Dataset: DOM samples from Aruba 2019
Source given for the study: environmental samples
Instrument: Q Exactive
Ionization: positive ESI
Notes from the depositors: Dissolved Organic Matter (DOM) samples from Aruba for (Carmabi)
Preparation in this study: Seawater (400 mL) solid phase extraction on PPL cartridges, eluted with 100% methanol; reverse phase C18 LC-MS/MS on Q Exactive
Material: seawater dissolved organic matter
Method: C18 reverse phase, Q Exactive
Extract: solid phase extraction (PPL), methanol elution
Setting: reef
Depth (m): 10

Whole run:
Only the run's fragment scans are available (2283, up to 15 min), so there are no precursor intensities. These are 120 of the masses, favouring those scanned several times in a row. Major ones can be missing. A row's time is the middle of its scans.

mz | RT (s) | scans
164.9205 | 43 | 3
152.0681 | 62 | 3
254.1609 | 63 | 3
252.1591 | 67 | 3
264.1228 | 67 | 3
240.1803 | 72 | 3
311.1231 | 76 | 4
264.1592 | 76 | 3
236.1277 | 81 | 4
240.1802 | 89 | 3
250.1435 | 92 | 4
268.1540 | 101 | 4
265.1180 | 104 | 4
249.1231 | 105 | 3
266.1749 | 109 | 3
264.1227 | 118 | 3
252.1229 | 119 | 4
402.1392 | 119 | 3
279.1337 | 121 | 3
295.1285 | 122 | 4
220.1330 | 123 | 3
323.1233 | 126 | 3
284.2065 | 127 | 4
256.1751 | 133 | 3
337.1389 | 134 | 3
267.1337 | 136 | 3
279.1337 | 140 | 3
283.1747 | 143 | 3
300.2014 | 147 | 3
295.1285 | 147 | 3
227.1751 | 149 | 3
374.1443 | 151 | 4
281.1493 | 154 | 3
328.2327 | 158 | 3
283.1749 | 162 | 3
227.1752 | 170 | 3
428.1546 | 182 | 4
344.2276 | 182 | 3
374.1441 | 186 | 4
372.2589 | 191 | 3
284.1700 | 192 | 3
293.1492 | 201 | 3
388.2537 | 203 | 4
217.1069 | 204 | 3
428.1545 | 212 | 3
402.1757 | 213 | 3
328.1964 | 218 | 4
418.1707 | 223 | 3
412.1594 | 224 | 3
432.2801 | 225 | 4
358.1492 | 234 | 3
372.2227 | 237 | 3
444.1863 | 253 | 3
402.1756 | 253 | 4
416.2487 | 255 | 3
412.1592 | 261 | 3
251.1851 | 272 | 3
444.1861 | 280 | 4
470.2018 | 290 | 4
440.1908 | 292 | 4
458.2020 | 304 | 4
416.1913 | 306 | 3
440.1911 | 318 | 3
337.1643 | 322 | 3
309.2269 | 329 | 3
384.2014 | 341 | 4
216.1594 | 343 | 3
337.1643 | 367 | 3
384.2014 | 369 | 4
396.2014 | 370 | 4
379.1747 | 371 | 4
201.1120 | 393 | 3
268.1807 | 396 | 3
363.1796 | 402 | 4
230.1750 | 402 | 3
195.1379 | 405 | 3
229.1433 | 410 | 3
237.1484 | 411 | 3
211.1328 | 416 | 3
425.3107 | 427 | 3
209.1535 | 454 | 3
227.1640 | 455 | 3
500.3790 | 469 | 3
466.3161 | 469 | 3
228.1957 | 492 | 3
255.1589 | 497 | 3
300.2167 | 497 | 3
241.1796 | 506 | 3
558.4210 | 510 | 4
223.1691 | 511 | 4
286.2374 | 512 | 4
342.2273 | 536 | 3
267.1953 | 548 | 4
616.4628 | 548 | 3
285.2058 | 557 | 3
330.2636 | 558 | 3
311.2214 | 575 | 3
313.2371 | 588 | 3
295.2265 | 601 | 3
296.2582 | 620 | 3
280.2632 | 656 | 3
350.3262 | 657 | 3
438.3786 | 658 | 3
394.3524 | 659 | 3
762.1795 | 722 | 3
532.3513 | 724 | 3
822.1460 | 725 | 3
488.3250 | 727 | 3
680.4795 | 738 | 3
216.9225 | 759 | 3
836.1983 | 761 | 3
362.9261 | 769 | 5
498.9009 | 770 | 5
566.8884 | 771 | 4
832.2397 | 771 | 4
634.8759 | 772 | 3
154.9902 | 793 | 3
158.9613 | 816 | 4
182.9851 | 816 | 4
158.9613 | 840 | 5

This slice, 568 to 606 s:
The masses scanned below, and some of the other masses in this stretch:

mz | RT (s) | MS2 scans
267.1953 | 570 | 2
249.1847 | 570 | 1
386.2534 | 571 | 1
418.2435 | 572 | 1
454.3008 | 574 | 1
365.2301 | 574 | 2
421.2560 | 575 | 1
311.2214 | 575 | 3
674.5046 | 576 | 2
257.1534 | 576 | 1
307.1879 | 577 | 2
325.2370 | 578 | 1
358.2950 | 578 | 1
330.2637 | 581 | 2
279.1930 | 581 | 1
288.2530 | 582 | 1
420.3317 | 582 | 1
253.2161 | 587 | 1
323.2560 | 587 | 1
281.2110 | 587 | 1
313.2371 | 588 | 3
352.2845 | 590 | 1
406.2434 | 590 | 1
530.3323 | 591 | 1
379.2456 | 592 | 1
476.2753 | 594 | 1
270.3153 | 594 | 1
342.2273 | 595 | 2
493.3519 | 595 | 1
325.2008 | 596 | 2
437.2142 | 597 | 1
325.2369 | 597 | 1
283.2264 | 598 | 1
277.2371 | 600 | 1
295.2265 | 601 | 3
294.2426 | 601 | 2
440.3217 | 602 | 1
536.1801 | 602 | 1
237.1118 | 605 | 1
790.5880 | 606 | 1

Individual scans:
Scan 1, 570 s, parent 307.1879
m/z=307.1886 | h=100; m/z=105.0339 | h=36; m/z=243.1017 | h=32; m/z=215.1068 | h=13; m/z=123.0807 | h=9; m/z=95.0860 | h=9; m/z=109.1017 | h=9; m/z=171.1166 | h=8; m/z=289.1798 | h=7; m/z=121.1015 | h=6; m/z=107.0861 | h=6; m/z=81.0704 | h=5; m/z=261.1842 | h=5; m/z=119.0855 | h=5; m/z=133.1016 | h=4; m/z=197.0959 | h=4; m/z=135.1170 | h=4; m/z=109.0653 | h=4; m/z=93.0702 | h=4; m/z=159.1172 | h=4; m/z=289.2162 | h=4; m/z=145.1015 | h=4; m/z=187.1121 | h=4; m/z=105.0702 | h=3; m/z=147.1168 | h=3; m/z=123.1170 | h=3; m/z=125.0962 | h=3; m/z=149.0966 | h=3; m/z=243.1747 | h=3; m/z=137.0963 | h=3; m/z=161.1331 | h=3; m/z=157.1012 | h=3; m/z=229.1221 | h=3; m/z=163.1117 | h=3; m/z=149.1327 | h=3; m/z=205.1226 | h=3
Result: Precursor loses CH2O2 to 261.1842. Ion formula probably C16H28NaO4+. Another ion of the same compound would help confirm this.

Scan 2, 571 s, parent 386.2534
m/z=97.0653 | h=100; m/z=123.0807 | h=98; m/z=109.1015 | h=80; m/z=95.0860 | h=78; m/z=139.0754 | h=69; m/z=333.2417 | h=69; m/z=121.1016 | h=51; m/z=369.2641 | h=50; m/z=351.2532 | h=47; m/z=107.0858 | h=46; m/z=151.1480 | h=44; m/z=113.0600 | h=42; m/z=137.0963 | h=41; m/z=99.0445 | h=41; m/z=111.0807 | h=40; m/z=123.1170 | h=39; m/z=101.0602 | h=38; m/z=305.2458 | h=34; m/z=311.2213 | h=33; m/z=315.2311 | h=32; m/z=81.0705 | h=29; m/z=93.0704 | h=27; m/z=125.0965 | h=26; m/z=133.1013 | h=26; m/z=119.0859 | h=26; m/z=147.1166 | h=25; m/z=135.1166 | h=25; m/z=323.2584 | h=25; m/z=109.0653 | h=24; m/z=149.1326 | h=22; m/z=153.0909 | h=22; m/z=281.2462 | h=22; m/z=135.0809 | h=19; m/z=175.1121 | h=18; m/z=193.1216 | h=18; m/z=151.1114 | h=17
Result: Likely formula C20H32O6 ([M+NH4]+, ion C20H36NO6+).

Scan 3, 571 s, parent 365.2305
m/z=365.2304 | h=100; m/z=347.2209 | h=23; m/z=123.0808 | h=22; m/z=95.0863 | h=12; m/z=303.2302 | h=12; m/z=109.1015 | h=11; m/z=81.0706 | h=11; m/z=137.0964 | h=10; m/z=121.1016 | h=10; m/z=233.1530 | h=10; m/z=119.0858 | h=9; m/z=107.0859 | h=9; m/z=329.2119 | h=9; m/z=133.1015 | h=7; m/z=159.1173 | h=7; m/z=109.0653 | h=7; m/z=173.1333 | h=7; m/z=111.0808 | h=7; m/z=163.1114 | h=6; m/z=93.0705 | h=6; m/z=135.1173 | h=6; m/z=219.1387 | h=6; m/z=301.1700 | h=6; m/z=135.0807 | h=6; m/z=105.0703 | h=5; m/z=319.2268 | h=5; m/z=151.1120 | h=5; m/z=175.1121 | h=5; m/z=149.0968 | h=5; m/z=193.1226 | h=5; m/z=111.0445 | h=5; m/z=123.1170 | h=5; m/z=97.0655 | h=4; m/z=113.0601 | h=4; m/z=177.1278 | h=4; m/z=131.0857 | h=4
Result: Precursor loses H2O to 347.2209, CH2O2 to 319.2268. Ion formula probably C19H34NaO5+.
Structure candidates for C19H34O5 [M+Na]+, most likely first:
- CCC1OC(=O)CC(O)C(C)C(O)C(C)CCC(=O)C(C)CC1C, p=0.18
- CC1CCCC(O)CCCOC(=O)CC(O)C(C)(C)C(=O)C(C)C1, p=0.08
- CC1CCCOC(=O)CC(O)C(C)C(=O)C(C)C(O)C(C)CCC1, p=0.03
- none of these, p=0.71

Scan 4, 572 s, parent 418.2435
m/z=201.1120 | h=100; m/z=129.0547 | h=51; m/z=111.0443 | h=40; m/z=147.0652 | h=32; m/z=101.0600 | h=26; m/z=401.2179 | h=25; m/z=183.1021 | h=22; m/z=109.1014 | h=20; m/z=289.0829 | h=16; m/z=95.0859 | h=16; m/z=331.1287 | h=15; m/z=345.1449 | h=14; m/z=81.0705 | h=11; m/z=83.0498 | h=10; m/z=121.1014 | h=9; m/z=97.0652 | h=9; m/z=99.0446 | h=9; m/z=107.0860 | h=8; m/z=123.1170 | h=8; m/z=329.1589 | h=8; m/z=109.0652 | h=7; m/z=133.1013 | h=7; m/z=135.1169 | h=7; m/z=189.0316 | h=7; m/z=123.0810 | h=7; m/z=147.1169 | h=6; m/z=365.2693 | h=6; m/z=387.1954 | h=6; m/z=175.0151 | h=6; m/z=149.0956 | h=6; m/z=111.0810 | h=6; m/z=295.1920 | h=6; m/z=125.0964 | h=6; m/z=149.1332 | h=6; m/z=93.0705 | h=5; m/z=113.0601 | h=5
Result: Composition C20H36NO8+; not identified further.

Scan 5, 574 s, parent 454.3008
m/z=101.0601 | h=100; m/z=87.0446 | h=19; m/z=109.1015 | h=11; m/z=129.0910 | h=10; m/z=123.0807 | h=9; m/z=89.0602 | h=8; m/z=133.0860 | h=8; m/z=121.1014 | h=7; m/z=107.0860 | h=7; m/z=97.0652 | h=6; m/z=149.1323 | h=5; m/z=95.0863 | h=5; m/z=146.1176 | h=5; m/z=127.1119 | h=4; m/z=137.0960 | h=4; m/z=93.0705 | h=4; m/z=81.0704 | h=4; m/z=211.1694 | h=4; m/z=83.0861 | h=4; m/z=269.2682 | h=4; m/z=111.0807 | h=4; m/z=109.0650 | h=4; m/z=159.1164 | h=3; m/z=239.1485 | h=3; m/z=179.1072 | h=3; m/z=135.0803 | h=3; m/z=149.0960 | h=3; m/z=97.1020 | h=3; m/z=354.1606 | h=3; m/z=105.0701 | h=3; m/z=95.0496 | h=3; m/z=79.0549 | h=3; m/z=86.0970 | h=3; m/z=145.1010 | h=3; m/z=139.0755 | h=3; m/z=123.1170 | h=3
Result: Low-mass fragments fit 129.0910 C7H13O2+, 123.0807 C8H11O+, 109.1015 C8H13+, 101.0601 C5H9O2+, 87.0446 C4H7O2+. Formula candidates: C21H44NO9+, score 0.84. Top candidate: [M+NH4]+ of C21H40O9. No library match.

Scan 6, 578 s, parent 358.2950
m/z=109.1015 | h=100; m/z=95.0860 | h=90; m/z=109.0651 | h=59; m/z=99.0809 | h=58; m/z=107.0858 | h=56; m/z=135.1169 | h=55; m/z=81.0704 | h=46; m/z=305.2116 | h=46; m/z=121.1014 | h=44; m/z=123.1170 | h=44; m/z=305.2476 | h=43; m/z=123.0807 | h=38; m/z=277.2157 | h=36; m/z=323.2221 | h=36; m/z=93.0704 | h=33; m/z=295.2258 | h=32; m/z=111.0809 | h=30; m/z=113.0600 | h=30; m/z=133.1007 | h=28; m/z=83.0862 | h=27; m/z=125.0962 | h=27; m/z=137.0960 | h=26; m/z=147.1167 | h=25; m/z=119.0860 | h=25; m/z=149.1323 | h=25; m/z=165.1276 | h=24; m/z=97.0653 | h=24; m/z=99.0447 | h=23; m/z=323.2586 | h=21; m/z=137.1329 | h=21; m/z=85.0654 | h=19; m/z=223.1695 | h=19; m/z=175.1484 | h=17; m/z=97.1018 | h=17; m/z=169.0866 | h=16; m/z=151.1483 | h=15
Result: Composition C20H40NO4+; not identified further.

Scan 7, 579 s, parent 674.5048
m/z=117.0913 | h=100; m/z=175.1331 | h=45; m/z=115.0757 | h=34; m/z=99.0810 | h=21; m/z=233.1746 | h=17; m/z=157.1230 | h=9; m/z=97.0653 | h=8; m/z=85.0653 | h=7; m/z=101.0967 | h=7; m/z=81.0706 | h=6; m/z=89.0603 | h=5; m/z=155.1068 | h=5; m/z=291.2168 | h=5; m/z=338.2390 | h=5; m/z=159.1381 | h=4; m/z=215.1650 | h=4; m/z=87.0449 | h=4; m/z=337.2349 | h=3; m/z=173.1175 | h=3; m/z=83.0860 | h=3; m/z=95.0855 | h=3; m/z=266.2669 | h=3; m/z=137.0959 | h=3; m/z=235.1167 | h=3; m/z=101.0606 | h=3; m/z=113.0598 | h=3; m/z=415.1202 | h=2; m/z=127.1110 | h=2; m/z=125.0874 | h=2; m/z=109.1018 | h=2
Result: [M+NH4]+ of C33H68O12; best candidate, uncertain: PPG (11), CC(O)COC(C)COC(C)COC(C)COC(C)COC(C)COC(C)COC(C)COC(C)COC(C)COC(C)CO. Likely class: Organooxygen compounds.
Structure candidates for C33H68O12 [M+NH4]+, most likely first:
- PPG (11), CC(O)COC(C)COC(C)COC(C)COC(C)COC(C)COC(C)COC(C)COC(C)COC(C)COC(C)CO, p=0.70
- none of these, p=0.30

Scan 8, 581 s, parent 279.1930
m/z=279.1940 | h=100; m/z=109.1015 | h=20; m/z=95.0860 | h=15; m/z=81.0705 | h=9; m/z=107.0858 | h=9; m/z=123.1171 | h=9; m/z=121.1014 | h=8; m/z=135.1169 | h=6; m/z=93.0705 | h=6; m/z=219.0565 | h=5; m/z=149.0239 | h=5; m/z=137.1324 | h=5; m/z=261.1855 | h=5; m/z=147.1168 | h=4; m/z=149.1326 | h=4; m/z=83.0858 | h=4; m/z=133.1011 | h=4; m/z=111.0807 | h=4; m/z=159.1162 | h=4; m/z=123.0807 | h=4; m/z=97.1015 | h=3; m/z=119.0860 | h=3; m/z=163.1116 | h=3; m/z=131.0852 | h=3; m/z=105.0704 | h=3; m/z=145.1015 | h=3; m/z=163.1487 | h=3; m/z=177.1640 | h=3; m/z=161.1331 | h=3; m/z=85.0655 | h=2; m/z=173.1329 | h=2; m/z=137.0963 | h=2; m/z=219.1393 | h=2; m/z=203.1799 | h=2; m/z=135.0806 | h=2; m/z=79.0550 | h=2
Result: Ion formula probably C15H28NaO3+.

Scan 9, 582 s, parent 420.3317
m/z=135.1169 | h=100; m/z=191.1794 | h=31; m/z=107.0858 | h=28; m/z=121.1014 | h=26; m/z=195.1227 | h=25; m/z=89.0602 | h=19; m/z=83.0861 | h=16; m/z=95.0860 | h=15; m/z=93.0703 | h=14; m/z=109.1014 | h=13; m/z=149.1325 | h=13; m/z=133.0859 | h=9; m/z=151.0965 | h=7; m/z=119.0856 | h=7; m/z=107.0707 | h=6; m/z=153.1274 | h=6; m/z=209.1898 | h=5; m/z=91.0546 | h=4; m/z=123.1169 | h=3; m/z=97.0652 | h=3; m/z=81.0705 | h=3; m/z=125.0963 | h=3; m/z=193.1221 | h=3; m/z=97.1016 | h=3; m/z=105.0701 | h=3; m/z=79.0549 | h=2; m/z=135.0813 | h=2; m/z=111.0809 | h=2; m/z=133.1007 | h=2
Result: Likely formula C22H42O6 ([M+NH4]+, ion C22H46NO6+).

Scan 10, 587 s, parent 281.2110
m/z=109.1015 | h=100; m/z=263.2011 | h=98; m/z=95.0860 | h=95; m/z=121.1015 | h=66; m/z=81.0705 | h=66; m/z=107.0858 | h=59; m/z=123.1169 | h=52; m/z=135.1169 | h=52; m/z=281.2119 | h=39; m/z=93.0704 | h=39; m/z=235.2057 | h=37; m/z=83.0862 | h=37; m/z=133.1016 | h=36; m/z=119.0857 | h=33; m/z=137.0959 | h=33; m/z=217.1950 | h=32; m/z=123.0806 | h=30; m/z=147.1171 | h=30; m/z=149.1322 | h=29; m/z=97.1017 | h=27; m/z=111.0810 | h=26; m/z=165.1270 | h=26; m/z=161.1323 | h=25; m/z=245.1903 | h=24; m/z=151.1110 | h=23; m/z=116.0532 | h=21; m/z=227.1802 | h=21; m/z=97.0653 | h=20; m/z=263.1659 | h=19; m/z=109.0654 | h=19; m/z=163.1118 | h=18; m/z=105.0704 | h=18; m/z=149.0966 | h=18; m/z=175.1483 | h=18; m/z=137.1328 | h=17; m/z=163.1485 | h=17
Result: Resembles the [M+H-2H2O]+ spectrum of FA 18:2;O3 (m/z 293.2111); the precursor differs by -C. That gives C17H29O3+. The scaffold is a hypothesis.

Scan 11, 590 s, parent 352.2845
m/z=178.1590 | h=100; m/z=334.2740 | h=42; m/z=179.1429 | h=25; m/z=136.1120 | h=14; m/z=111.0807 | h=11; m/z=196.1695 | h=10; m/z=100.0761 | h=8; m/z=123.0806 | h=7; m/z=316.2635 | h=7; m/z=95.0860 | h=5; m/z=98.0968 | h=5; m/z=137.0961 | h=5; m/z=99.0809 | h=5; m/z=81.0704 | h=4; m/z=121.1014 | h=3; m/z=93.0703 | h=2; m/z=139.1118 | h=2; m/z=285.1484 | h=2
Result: Likely formula C21H37NO3 ([M+H]+, ion C21H38NO3+).

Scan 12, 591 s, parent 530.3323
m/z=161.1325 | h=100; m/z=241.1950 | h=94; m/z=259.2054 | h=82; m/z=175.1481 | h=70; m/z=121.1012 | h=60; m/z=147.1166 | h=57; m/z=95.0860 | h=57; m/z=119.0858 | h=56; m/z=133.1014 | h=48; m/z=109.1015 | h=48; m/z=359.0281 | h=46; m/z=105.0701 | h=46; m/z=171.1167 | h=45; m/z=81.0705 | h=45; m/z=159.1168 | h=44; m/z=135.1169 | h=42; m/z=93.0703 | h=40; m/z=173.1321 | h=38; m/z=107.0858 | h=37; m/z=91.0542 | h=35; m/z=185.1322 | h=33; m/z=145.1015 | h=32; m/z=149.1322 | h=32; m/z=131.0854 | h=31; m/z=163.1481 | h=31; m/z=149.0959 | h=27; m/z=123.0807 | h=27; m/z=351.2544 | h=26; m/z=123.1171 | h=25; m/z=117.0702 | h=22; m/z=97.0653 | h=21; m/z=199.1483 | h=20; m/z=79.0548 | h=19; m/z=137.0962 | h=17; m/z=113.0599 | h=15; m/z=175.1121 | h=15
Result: Level 3: related to the [M+NH4]+ ion of a known compound, C=C1C(OC2OC(CO)C(O)C(O)C2O)CC2C(C)(C)C(O)CCC2(C)C1CCC(C)=CCO, with +CO (+27.9949 Da). That gives C27H44O9 ([M+NH4]+). The link is tentative.

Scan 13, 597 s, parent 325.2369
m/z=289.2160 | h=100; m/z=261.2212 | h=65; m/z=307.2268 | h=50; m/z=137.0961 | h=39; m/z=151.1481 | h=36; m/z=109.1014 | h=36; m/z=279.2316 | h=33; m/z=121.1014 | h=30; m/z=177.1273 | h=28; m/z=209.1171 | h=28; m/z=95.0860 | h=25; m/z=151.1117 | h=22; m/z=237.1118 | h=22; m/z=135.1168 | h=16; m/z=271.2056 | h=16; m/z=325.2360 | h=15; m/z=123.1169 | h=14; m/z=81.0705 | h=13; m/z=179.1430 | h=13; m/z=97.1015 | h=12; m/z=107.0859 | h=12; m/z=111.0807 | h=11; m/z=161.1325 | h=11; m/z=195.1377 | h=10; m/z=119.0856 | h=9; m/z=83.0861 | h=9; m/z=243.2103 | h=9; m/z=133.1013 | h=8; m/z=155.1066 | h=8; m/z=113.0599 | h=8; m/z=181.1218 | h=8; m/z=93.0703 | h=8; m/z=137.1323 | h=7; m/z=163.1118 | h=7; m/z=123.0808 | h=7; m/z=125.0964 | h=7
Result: Composition C19H33O4+; not identified further.

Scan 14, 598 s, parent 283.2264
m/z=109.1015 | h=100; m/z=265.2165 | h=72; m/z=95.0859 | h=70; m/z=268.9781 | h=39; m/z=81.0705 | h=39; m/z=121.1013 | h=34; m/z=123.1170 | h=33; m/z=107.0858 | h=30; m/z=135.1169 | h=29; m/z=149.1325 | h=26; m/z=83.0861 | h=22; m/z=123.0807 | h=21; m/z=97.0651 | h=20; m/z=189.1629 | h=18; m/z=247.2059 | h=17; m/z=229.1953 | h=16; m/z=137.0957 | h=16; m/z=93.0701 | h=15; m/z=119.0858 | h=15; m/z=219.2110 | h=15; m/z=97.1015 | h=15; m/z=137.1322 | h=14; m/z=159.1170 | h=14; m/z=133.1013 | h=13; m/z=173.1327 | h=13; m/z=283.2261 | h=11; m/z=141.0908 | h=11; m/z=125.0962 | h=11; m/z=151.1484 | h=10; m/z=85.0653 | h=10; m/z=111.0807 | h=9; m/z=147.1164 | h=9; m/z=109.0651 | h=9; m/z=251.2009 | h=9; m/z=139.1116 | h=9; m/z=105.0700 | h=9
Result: Composition C17H31O3+; not identified further.

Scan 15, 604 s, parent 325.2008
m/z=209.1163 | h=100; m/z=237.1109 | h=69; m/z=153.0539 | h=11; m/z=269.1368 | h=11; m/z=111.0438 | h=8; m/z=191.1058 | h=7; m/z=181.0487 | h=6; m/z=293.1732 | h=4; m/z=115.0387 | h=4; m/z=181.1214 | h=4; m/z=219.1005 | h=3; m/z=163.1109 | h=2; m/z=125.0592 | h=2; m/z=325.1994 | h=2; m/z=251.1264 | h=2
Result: Composition C18H29O5+; not identified further. A better scan would help confirm this.

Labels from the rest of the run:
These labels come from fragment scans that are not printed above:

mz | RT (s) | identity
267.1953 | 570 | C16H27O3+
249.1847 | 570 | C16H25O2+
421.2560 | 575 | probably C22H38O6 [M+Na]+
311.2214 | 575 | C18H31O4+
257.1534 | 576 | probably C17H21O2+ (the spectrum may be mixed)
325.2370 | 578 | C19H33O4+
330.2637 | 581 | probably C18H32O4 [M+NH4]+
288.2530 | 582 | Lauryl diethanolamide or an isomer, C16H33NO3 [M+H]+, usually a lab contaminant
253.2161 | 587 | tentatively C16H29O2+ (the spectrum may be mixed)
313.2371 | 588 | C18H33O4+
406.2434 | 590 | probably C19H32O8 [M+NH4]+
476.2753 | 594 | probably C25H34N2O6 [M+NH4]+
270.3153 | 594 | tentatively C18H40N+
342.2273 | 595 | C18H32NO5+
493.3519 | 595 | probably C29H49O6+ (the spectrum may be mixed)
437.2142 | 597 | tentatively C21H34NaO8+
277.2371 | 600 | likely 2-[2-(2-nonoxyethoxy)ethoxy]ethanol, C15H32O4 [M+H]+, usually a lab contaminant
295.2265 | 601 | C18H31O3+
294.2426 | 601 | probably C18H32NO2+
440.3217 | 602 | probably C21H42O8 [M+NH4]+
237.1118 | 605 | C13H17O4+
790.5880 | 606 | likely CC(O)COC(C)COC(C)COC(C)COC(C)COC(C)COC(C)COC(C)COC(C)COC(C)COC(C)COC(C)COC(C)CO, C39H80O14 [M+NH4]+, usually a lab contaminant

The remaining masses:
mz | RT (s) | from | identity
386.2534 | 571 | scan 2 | probably C20H32O6 [M+NH4]+
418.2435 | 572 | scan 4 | C20H36NO8+
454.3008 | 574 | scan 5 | unknown
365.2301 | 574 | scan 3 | tentatively C19H34NaO5+
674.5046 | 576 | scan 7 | tentatively PPG (11), C33H68O12 [M+NH4]+, usually a lab contaminant
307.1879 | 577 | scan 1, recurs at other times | tentatively C16H28NaO4+ (perhaps background, or a peak's tail)
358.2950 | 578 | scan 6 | C20H40NO4+
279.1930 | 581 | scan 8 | tentatively C15H28NaO3+
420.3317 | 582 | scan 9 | probably C22H42O6 [M+NH4]+, in a PEG-type series, so probably a contaminant
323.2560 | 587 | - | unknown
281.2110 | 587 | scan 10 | C17H29O3+
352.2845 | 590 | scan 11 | probably C21H37NO3 [M+H]+
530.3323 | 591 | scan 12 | probably C27H44O9 [M+NH4]+
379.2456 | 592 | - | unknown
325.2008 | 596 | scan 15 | probably C18H29O5+
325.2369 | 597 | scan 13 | C19H33O4+
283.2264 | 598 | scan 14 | C17H31O3+
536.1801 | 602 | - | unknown